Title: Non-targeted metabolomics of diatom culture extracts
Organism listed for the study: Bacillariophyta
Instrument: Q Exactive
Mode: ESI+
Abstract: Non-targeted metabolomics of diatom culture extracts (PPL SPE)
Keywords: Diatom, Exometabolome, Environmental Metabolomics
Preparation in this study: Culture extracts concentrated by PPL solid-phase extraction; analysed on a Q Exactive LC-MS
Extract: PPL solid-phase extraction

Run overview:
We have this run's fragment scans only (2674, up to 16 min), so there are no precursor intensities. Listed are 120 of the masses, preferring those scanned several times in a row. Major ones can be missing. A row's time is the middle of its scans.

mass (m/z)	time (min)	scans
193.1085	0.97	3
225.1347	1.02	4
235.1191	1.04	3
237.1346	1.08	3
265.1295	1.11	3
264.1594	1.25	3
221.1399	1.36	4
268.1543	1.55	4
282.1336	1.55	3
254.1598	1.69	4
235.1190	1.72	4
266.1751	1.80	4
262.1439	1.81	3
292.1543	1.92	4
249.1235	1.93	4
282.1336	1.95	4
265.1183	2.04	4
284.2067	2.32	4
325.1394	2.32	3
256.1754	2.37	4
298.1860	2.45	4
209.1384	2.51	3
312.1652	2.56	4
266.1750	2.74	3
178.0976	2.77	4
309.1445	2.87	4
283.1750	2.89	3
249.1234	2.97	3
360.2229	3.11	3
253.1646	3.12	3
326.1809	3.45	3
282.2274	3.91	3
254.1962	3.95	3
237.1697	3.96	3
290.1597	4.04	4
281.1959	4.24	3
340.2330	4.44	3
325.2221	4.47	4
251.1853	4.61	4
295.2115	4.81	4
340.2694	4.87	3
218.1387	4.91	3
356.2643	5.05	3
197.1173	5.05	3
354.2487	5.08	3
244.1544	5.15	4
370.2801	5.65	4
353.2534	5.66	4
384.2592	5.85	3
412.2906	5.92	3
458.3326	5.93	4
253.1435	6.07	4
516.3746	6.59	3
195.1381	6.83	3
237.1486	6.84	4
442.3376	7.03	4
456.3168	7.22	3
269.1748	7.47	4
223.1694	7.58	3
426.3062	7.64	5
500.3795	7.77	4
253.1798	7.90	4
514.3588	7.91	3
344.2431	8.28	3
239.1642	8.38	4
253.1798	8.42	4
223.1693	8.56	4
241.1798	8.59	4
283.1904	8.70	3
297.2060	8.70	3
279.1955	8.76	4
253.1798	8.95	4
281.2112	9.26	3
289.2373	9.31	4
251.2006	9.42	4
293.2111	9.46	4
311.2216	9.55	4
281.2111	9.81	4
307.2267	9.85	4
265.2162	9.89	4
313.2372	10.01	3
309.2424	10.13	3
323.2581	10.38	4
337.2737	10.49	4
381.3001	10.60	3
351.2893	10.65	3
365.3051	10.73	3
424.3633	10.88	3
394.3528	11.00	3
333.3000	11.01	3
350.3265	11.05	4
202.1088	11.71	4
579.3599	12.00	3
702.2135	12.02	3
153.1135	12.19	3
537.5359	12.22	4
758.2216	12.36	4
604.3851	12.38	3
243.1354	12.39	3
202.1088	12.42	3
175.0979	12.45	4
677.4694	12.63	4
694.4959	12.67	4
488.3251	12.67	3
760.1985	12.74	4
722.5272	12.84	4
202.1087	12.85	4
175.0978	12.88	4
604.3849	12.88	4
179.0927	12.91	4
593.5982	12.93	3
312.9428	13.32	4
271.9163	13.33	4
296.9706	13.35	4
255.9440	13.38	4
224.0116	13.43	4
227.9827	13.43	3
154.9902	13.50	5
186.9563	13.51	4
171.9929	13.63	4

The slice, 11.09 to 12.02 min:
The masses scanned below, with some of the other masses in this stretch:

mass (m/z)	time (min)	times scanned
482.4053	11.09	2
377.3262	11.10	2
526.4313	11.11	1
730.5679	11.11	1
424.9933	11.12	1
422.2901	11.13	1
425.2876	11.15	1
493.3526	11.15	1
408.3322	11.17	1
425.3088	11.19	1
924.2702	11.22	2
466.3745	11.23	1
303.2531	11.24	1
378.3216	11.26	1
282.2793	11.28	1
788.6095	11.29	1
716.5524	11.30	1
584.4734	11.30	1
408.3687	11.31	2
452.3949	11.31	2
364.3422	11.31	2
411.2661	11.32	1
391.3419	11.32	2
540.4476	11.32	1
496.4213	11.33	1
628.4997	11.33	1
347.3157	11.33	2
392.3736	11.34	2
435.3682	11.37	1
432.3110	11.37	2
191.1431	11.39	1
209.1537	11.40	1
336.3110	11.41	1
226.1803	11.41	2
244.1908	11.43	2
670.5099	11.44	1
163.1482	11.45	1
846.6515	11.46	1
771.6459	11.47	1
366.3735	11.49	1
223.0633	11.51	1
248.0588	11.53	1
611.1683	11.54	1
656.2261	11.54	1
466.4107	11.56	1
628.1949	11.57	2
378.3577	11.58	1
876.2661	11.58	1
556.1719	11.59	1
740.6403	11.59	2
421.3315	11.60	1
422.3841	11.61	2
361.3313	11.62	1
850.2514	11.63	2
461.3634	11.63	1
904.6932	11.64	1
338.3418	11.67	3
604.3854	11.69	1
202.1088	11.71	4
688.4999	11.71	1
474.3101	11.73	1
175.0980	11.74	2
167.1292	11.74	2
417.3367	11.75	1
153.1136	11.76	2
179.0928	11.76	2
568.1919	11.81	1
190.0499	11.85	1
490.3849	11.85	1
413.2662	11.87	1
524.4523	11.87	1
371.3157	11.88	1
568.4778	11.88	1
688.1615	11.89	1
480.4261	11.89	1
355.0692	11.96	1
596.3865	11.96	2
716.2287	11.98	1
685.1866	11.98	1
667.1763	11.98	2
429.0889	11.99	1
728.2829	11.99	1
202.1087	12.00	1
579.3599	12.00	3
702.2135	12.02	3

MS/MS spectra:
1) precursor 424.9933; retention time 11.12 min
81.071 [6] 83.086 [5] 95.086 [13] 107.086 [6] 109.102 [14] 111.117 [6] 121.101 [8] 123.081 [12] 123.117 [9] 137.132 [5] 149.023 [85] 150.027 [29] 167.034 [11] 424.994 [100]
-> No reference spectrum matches. No confident formula. By mass alone: 149.023 C8H5O3+, 137.132 C10H17+, 123.117 C9H15+, 111.117 C8H15+, 109.102 C8H13+, 107.086 C8H11+, 95.086 C7H11+, 83.086 C6H11+, 81.071 C6H9+. Possible markers: 149.023 (phthalate).

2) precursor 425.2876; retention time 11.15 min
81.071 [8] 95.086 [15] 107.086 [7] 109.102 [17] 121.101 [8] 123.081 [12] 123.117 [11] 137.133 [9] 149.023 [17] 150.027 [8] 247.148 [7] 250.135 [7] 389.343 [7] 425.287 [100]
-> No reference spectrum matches. Ranked ion formulas (unconfirmed): C22H42NaO6+ 0.09. By mass alone: 149.023 C8H5O3+, 137.133 C10H17+, 123.117 C9H15+, 109.102 C8H13+, 107.086 C8H11+, 95.086 C7H11+, 81.071 C6H9+. Possible markers: 149.023 (phthalate).

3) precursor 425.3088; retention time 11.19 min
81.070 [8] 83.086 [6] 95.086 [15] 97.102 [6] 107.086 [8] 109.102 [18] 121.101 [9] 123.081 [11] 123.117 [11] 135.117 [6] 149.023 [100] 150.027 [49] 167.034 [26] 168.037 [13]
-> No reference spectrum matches. No confident formula. By mass alone: 149.023 C8H5O3+, 135.117 C10H15+, 123.117 C9H15+, 109.102 C8H13+, 107.086 C8H11+, 97.102 C7H13+, 95.086 C7H11+, 83.086 C6H11+, 81.070 C6H9+. Possible markers: 149.023 (phthalate).

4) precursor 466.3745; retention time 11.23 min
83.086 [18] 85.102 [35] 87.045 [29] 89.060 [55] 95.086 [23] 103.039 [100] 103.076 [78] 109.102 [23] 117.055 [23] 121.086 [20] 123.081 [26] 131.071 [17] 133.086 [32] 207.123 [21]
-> Tentative composition C24H52NO7+. A better scan would help confirm this.
Possible structures for C24H48O7 [M+NH4]+ (probability): CCCCCCCCCCCCCOCCOCCOCCOCCOCC(=O)OC (38%); other (62%)
Peak formulas, by exact mass: 83.086: C6H11+; 85.102: C6H13+; 87.045: C4H7O2+; 95.086: C7H11+; 103.039: C4H7O3+; 103.076: C5H11O2+; 109.102: C8H13+; 117.055: C5H9O3+; 131.071: C6H11O3+; 207.123: C9H19O5+

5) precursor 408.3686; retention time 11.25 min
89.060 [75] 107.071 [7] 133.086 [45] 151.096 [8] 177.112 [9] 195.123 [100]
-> Tentatively 2-[2-[2-(2-tetradecoxyethoxy)ethoxy]ethoxy]ethanol, CCCCCCCCCCCCCCOCCOCCOCCOCCO or a related isomer (C22H46O5, [M+NH4]+).
Peak formulas, by exact mass: 107.071: C4H11O3+; 151.096: C6H15O4+; 195.123: C8H19O5+

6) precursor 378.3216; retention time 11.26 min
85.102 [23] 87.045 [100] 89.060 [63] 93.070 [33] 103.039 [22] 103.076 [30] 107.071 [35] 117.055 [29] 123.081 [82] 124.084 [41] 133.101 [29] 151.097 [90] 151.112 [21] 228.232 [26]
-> Tentative composition C20H44NO5+.
Peak formulas, by exact mass: 85.102: C6H13+; 87.045: C4H7O2+; 93.070: C7H9+; 103.039: C4H7O3+; 103.076: C5H11O2+; 107.071: C4H11O3+; 117.055: C5H9O3+; 133.101: C10H13+; 151.097: C6H15O4+; 151.112: C10H15O+; 228.232: C14H30NO+

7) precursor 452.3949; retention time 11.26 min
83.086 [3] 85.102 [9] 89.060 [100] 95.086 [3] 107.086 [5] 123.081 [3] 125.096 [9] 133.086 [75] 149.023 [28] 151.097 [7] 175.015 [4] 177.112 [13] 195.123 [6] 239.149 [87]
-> [M+NH4]+ of C24H50O6; probably CCCCCCCCCCCCCCOCCOCCOCCOCCOCCO or a near isomer. Likely class: Organooxygen compounds.
Peak formulas, by exact mass: 85.102: C6H13+; 107.086: C8H11+; 125.096: C8H13O+; 151.097: C6H15O4+; 195.123: C8H19O5+; 239.149: C10H23O6+

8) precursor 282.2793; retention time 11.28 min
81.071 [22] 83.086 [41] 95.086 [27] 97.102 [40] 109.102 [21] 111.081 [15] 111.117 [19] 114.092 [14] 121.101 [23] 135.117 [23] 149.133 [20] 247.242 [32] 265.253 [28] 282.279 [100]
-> A weak lead: FA 18:1 amide, C18H35NO, [M+H]+.
Peak formulas, by exact mass: 81.071: C6H9+; 83.086: C6H11+; 95.086: C7H11+; 97.102: C7H13+; 109.102: C8H13+; 111.081: C7H11O+; 111.117: C8H15+; 114.092: C6H12NO+; 135.117: C10H15+; 149.133: C11H17+; 247.242: C18H31+ (loss of H2O + NH3); 265.253: C18H33O+ (loss of NH3); 282.279: precursor

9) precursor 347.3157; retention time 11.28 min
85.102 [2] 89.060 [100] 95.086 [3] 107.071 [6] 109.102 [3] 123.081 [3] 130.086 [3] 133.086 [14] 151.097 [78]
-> [M+H]+ of C20H42O4; probably 2-[2-(2-tetradecoxyethoxy)ethoxy]ethanol, CCCCCCCCCCCCCCOCCOCCOCCO or a near isomer.
Peak formulas, by exact mass: 107.071: C4H11O3+; 151.097: C6H15O4+

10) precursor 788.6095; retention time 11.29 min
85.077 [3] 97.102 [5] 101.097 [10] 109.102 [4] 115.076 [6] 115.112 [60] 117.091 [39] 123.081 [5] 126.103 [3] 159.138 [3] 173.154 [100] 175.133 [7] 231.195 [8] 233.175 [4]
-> C40H86NO13+; most likely C40H82O13 as [M+NH4]+. No structure assigned.
Possible structures for C40H82O13 [M+NH4]+ (probability): CCCCOCC(C)OCC(C)OCC(C)OCC(C)OCC(C)OCC(C)OCC(C)OCC(C)OCC(C)OCC(C)OCC(C)OCC(C)O (49%); CCCCOC(C)COC(C)COC(C)COC(C)COC(C)COC(C)COC(C)COC(C)COC(C)COC(C)COC(C)COC(C)CO (15%); other (36%)
Peak formulas, by exact mass: 97.102: C7H13+; 101.097: C6H13O+; 109.102: C8H13+; 115.076: C6H11O2+; 115.112: C7H15O+; 117.091: C6H13O2+; 173.154: C10H21O2+; 175.133: C9H19O3+; 231.195: C13H27O3+

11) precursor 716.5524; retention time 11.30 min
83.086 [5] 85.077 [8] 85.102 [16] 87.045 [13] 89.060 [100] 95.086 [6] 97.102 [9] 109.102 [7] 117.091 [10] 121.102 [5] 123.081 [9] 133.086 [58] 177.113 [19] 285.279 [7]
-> Tentatively CCCCCCCCCCCCCCOCCOCCOCCOCCOCCOCCOCCOCCOCCOCCOCCO or a related isomer (C36H74O12, [M+NH4]+).
Peak formulas, by exact mass: 83.086: C6H11+; 85.102: C6H13+; 87.045: C4H7O2+; 89.060: C4H9O2+; 95.086: C7H11+; 97.102: C7H13+; 109.102: C8H13+; 117.091: C6H13O2+; 133.086: C6H13O3+; 177.113: C8H17O4+

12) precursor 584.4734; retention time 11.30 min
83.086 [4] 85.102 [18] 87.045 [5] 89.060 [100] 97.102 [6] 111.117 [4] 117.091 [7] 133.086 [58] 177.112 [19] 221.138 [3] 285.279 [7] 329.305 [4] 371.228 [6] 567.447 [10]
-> Tentatively CCCCCCCCCCCCCCOCCOCCOCCOCCOCCOCCOCCOCCO or a related isomer (C30H62O9, [M+NH4]+). Likely class: Organooxygen compounds.
Peak formulas, by exact mass: 83.086: C6H11+; 85.102: C6H13+; 87.045: C4H7O2+; 89.060: C4H9O2+; 97.102: C7H13+; 117.091: C6H13O2+; 133.086: C6H13O3+; 177.112: C8H17O4+; 285.279: C18H37O2+; 371.228: C16H35O9+; 567.447: C30H63O9+ (loss of NH3)

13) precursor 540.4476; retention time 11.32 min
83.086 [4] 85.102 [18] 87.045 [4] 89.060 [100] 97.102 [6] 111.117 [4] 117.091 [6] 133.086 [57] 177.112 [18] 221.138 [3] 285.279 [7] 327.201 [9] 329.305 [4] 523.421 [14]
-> Tentatively CCCCCCCCCCCCCCOCCOCCOCCOCCOCCOCCOCCO or a related isomer (C28H58O8, [M+NH4]+). Likely class: Organooxygen compounds.
Peak formulas, by exact mass: 83.086: C6H11+; 85.102: C6H13+; 97.102: C7H13+; 117.091: C6H13O2+; 523.421: C28H59O8+ (loss of NH3)

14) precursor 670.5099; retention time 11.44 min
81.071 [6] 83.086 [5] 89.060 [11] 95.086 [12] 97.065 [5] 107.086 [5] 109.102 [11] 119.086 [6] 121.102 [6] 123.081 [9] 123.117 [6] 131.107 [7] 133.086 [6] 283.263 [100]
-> Tentatively CCCCCCCCCCCCCCCC(=O)OCCOCCOCCOCCOCCOCCOCCOCCOCCO or a related isomer (C34H68O11, [M+NH4]+).
Possible structures for C34H68O11 [M+NH4]+ (probability): CCCCCCCCCCCCCCCC(=O)OCCOCCOCCOCCOCCOCCOCCOCCOCCO (38%); other (62%)
Peak formulas, by exact mass: 81.071: C6H9+; 83.086: C6H11+; 89.060: C4H9O2+; 95.086: C7H11+; 97.065: C6H9O+; 107.086: C8H11+; 109.102: C8H13+; 119.086: C9H11+; 123.117: C9H15+; 131.107: C7H15O2+; 133.086: C6H13O3+; 283.263: C18H35O2+

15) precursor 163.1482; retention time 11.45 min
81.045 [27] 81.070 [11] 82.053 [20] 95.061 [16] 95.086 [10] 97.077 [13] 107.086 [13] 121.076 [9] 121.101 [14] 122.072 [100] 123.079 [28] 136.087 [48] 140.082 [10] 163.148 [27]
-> Ion formula C12H19+; adduct and structure open. Possibly formed in the source. Some main peaks are unassigned, so the spectrum may be mixed.

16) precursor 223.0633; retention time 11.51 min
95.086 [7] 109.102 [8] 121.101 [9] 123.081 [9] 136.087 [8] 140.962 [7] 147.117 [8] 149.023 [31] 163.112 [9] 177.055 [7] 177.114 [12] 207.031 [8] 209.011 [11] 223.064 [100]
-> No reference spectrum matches. No confident formula. By mass alone: 136.087 C7H10N3+, 95.086 C7H11+.

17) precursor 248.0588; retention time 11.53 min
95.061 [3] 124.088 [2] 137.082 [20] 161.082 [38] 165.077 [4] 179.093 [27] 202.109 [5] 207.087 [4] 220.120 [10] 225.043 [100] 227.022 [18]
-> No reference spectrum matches. No confident formula. By mass alone: 161.082 C8H9N4+.

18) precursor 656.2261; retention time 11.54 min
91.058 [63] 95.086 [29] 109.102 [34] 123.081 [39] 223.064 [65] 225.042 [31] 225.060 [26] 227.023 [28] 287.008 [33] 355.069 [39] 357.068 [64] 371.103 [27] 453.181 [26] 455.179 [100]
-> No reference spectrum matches. No confident formula. By mass alone: 109.102 C8H13+, 95.086 C7H11+.

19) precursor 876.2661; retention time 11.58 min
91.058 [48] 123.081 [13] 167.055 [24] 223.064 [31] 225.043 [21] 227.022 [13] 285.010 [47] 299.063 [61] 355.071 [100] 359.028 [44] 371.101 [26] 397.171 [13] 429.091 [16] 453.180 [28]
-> Likely siloxane background ion.

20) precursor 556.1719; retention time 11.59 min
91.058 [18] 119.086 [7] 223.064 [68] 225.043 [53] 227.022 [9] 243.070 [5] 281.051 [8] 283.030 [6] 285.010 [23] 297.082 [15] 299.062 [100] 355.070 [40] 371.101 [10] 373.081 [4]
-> Likely siloxane background ion.

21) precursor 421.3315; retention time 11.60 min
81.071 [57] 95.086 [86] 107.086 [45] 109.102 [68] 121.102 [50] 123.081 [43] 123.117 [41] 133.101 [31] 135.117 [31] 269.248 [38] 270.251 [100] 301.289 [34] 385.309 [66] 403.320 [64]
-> Ion formula C26H45O4+; adduct and structure open.
Peak formulas, by exact mass: 81.071: C6H9+; 95.086: C7H11+; 107.086: C8H11+; 109.102: C8H13+; 123.117: C9H15+; 133.101: C10H13+; 135.117: C10H15+; 269.248: C17H33O2+

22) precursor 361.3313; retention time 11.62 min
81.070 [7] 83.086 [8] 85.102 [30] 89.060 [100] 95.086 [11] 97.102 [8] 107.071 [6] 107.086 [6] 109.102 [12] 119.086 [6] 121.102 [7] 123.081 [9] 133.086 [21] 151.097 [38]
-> [M+H]+ of C21H44O4; probably 2-[2-(2-pentadecoxyethoxy)ethoxy]ethanol, CCCCCCCCCCCCCCCOCCOCCOCCO or a near isomer.
Peak formulas, by exact mass: 81.070: C6H9+; 83.086: C6H11+; 85.102: C6H13+; 95.086: C7H11+; 97.102: C7H13+; 107.071: C4H11O3+; 107.086: C8H11+; 109.102: C8H13+; 119.086: C9H11+; 151.097: C6H15O4+

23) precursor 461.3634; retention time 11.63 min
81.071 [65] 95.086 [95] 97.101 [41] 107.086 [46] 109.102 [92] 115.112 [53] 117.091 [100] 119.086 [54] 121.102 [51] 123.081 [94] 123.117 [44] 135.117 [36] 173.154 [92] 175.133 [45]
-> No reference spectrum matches. Ranked ion formulas (unconfirmed): C29H49O4+ 0.74. Assuming C29H49O4+: fragment formulas: 175.133 C9H19O3+, 173.154 C10H21O2+, 135.117 C10H15+, 123.117 C9H15+, 119.086 C9H11+, 117.091 C6H13O2+, 115.112 C7H15O+, 109.102 C8H13+, 107.086 C8H11+, 97.101 C7H13+, 95.086 C7H11+, 81.071 C6H9+.

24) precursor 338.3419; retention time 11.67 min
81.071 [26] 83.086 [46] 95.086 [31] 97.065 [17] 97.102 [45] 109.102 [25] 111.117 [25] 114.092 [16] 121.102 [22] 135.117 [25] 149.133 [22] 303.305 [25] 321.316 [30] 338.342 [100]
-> C22H44NO+; most likely C22H43NO as [M+H]+. No structure assigned.
Peak formulas, by exact mass: 81.071: C6H9+; 83.086: C6H11+; 95.086: C7H11+; 97.065: C6H9O+; 97.102: C7H13+; 109.102: C8H13+; 111.117: C8H15+; 114.092: C6H12NO+; 135.117: C10H15+; 149.133: C11H17+; 303.305: C22H39+ (loss of H2O + NH3); 321.316: C22H41O+ (loss of NH3); 338.342: precursor

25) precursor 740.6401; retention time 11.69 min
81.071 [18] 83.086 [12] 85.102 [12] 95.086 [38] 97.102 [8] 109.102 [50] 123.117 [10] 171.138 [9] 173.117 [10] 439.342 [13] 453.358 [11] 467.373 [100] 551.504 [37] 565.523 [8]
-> Tentative composition C44H86NO7+.
Peak formulas, by exact mass: 81.071: C6H9+; 83.086: C6H11+; 85.102: C6H13+; 95.086: C7H11+; 97.102: C7H13+; 109.102: C8H13+; 123.117: C9H15+; 171.138: C10H19O2+; 173.117: C9H17O3+; 439.342: C26H47O5+; 453.358: C27H49O5+; 467.373: C28H51O5+; 551.504: C35H67O4+; 565.523: C36H69O4+

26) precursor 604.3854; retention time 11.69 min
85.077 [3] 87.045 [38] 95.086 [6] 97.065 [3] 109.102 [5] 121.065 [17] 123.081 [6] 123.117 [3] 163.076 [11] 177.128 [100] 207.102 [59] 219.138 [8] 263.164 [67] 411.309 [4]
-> [M+NH4]+ of C34H50O8, probably Cc1cc(CCC(=O)OCCOCCOCCOC(=O)CCc2cc(C)c(O)c(C(C)(C)C)c2)cc(C(C)(C)C)c1O. Likely class: Benzene and substituted derivatives.
Possible structures for C34H50O8 [M+NH4]+ (probability): Cc1cc(CCC(=O)OCCOCCOCCOC(=O)CCc2cc(C)c(O)c(C(C)(C)C)c2)cc(C(C)(C)C)c1O (82%); other (18%)
Peak formulas, by exact mass: 87.045: C4H7O2+; 95.086: C7H11+; 109.102: C8H13+; 121.065: C8H9O+; 163.076: C10H11O2+; 177.128: C12H17O+; 207.102: C12H15O3+; 219.138: C14H19O2+; 263.164: C16H23O3+

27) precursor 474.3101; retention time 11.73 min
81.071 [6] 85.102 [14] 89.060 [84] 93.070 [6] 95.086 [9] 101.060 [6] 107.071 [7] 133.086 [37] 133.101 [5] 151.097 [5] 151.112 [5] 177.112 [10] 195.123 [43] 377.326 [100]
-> Tentatively CCCCCCCCCCCCCOCCOCCOCCOCCOS(=O)(=O)O or a related isomer (C21H44O8S, [M+NH4]+).
Peak formulas, by exact mass: 81.071: C6H9+; 85.102: C6H13+; 89.060: C4H9O2+; 93.070: C7H9+; 95.086: C7H11+; 101.060: C5H9O2+; 107.071: C4H11O3+; 133.086: C6H13O3+; 133.101: C10H13+; 151.097: C6H15O4+; 151.112: C10H15O+; 177.112: C8H17O4+; 195.123: C8H19O5+; 377.326: C21H45O5+ (loss of H3NO3S)

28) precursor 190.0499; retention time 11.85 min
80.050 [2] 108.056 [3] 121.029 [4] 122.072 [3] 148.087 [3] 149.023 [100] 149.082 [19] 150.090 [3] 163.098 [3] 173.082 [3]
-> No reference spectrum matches. Ranked ion formulas (unconfirmed): C10H8NO3+ 0.92. If right, neutral C10H7NO3, [M+H]+. Assuming C10H8NO3+: fragments: 149.023 C8H5O3+, 121.029 C7H5O2+.

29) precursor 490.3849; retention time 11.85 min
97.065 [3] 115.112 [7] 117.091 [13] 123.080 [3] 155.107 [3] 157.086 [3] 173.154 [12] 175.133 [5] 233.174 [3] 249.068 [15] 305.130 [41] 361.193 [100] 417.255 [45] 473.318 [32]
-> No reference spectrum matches. No confident formula. By mass alone: 117.091 C6H13O2+, 115.112 C7H15O+.

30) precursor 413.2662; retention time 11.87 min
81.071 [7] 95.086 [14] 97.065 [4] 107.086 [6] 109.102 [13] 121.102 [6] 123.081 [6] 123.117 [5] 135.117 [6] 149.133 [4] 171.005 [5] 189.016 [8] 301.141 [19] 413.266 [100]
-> Tentative composition C24H38NaO4+.
Peak formulas, by exact mass: 81.071: C6H9+; 95.086: C7H11+; 97.065: C6H9O+; 107.086: C8H11+; 109.102: C8H13+; 123.117: C9H15+; 135.117: C10H15+; 149.133: C11H17+; 189.016: C8H6NaO4+; 301.141: C16H22NaO4+; 413.266: precursor

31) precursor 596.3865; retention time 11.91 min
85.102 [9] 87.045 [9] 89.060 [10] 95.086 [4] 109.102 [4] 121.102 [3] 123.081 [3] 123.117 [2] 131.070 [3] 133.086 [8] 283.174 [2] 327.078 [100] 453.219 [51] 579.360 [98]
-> C36H55NO4P+; most likely C36H51O4P as [M+NH4]+. No structure assigned. Likely class: Organic phosphoric acids and derivatives.
Peak formulas, by exact mass: 85.102: C6H13+; 95.086: C7H11+; 109.102: C8H13+; 327.078: C18H16O4P+; 453.219: C27H34O4P+; 579.360: C36H52O4P+ (loss of NH3)

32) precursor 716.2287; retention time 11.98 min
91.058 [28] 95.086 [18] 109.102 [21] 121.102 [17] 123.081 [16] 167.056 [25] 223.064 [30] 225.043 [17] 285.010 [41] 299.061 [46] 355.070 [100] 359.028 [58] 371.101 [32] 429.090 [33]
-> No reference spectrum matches. No confident formula. By mass alone: 95.086 C7H11+.

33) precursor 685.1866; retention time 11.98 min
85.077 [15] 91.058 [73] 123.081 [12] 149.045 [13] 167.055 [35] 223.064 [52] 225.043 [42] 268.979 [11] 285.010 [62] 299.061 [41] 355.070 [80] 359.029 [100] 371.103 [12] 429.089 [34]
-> Likely siloxane background ion.

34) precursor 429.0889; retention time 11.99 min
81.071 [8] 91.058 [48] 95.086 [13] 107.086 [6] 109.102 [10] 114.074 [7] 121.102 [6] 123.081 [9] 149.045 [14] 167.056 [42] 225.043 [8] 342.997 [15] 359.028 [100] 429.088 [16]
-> Likely siloxane background ion.

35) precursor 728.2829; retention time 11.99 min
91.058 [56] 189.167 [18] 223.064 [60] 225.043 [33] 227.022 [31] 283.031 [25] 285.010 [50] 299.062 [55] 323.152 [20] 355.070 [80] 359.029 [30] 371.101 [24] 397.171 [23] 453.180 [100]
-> Likely siloxane background ion.

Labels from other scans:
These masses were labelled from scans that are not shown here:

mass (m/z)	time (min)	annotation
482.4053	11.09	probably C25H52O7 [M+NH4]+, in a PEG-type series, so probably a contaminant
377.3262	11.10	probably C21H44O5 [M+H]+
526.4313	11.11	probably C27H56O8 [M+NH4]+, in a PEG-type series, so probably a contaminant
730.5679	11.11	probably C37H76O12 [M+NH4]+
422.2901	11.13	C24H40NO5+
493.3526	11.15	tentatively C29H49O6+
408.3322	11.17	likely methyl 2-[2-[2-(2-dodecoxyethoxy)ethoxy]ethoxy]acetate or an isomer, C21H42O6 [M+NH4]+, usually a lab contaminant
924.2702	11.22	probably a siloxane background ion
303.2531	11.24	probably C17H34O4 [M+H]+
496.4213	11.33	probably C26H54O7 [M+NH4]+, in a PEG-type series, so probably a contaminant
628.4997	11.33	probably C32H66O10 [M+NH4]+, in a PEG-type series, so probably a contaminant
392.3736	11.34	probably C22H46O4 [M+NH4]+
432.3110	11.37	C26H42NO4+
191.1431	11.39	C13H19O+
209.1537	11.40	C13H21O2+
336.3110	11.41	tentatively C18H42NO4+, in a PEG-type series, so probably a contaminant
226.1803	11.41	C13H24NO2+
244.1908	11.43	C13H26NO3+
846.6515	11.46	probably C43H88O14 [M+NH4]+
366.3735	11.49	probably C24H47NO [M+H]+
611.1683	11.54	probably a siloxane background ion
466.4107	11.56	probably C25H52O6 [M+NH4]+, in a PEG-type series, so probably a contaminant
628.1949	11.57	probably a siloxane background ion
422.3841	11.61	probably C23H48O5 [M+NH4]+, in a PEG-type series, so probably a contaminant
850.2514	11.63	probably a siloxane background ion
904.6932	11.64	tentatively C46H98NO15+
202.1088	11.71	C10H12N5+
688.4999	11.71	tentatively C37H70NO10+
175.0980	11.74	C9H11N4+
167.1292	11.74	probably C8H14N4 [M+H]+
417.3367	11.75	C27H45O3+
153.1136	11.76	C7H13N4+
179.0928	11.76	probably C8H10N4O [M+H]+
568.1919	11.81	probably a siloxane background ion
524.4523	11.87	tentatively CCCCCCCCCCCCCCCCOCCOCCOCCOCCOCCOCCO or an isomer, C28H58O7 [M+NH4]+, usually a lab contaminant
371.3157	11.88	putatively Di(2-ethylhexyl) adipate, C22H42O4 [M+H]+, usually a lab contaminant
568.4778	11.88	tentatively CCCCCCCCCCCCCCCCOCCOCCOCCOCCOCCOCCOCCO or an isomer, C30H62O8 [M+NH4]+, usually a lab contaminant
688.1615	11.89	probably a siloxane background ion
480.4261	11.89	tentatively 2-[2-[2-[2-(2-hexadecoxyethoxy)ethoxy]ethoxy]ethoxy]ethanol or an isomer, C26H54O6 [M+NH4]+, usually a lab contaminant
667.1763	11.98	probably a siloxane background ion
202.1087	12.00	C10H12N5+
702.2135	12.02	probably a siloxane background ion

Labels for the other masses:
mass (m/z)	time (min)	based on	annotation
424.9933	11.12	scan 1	unlabelled
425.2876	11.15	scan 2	unlabelled
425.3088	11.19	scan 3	unlabelled
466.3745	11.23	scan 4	tentatively C24H52NO7+
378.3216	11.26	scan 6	tentatively C20H44NO5+
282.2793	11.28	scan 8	tentatively FA 18:1 amide, C18H35NO [M+H]+, usually a lab contaminant
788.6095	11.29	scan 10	probably C40H82O13 [M+NH4]+
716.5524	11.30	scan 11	tentatively CCCCCCCCCCCCCCOCCOCCOCCOCCOCCOCCOCCOCCOCCOCCOCCO or an isomer, C36H74O12 [M+NH4]+, usually a lab contaminant
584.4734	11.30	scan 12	tentatively CCCCCCCCCCCCCCOCCOCCOCCOCCOCCOCCOCCOCCO or an isomer, C30H62O9 [M+NH4]+, usually a lab contaminant
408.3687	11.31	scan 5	tentatively 2-[2-[2-(2-tetradecoxyethoxy)ethoxy]ethoxy]ethanol or an isomer, C22H46O5 [M+NH4]+, usually a lab contaminant
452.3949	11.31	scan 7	likely CCCCCCCCCCCCCCOCCOCCOCCOCCOCCO or an isomer, C24H50O6 [M+NH4]+, usually a lab contaminant
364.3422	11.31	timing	probably [M+NH4]+ of the molecule that gives 347.3157 (likely 2-[2-(2-tetradecoxyethoxy)ethoxy]ethanol or an isomer), usually a lab contaminant
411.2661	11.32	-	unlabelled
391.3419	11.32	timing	probably [M+H]+ of the molecule that gives 408.3687 (C22H46O5), usually a lab contaminant
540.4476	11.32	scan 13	tentatively CCCCCCCCCCCCCCOCCOCCOCCOCCOCCOCCOCCO or an isomer, C28H58O8 [M+NH4]+, usually a lab contaminant
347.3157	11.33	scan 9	likely 2-[2-(2-tetradecoxyethoxy)ethoxy]ethanol or an isomer, C20H42O4 [M+H]+, usually a lab contaminant
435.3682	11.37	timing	probably [M+H]+ of the molecule that gives 452.3949 (likely CCCCCCCCCCCCCCOCCOCCOCCOCCOCCO or an isomer), usually a lab contaminant
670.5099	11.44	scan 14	tentatively CCCCCCCCCCCCCCCC(=O)OCCOCCOCCOCCOCCOCCOCCOCCOCCO or an isomer, C34H68O11 [M+NH4]+, usually a lab contaminant
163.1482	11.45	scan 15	probably C12H19+ (the spectrum may be mixed)
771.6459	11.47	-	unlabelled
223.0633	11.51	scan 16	unlabelled
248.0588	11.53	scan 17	unlabelled
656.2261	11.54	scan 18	unlabelled
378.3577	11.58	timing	probably [M+NH4]+ of the molecule that gives 361.3313 (likely 2-[2-(2-pentadecoxyethoxy)ethoxy]ethanol or an isomer), usually a lab contaminant
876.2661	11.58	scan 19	probably a siloxane background ion
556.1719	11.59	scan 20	probably a siloxane background ion
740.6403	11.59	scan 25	tentatively C44H86NO7+
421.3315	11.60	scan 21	C26H45O4+
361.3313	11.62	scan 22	likely 2-[2-(2-pentadecoxyethoxy)ethoxy]ethanol or an isomer, C21H44O4 [M+H]+, usually a lab contaminant
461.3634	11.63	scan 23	unlabelled
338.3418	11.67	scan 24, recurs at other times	probably C22H43NO [M+H]+ (perhaps background, or a peak's tail)
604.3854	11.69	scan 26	likely Cc1cc(CCC(=O)OCCOCCOCCOC(=O)CCc2cc(C)c(O)c(C(C)(C)C)c2)cc(C(C)(C)C)c1O, C34H50O8 [M+NH4]+, usually a lab contaminant
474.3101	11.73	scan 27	tentatively CCCCCCCCCCCCCOCCOCCOCCOCCOS(=O)(=O)O or an isomer, C21H44O8S [M+NH4]+, usually a lab contaminant
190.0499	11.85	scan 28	unlabelled
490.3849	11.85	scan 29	unlabelled
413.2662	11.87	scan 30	tentatively C24H38NaO4+
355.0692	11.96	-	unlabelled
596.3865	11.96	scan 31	probably C36H51O4P [M+NH4]+
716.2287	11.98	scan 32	unlabelled
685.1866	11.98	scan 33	probably a siloxane background ion
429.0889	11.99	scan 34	probably a siloxane background ion
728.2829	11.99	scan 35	probably a siloxane background ion
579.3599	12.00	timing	probably [M+H]+ of the molecule that gives 596.3865 (C36H51O4P)

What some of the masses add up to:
- At 11.31 min, 2 masses probably come from one molecule, tentatively 2-[2-[2-(2-tetradecoxyethoxy)ethoxy]ethoxy]ethanol or an isomer (C22H46O5), usually a lab contaminant: 408.3687 [M+NH4]+ and 391.3419 [M+H]+.
- At 11.31 min, 2 masses probably come from one molecule, likely CCCCCCCCCCCCCCOCCOCCOCCOCCOCCO or an isomer (C24H50O6), usually a lab contaminant: 452.3949 [M+NH4]+ and 435.3682 [M+H]+.
- At 11.33 min, 2 masses probably come from one molecule, likely 2-[2-(2-tetradecoxyethoxy)ethoxy]ethanol or an isomer (C20H42O4), usually a lab contaminant: 347.3157 [M+H]+ and 364.3422 [M+NH4]+.
- At 11.62 min, 2 masses probably come from one molecule, likely 2-[2-(2-pentadecoxyethoxy)ethoxy]ethanol or an isomer (C21H44O4), usually a lab contaminant: 361.3313 [M+H]+ and 378.3577 [M+NH4]+.
- At 11.96 min, 2 masses probably come from one molecule, C36H51O4P: 596.3865 [M+NH4]+ and 579.3599 [M+H]+.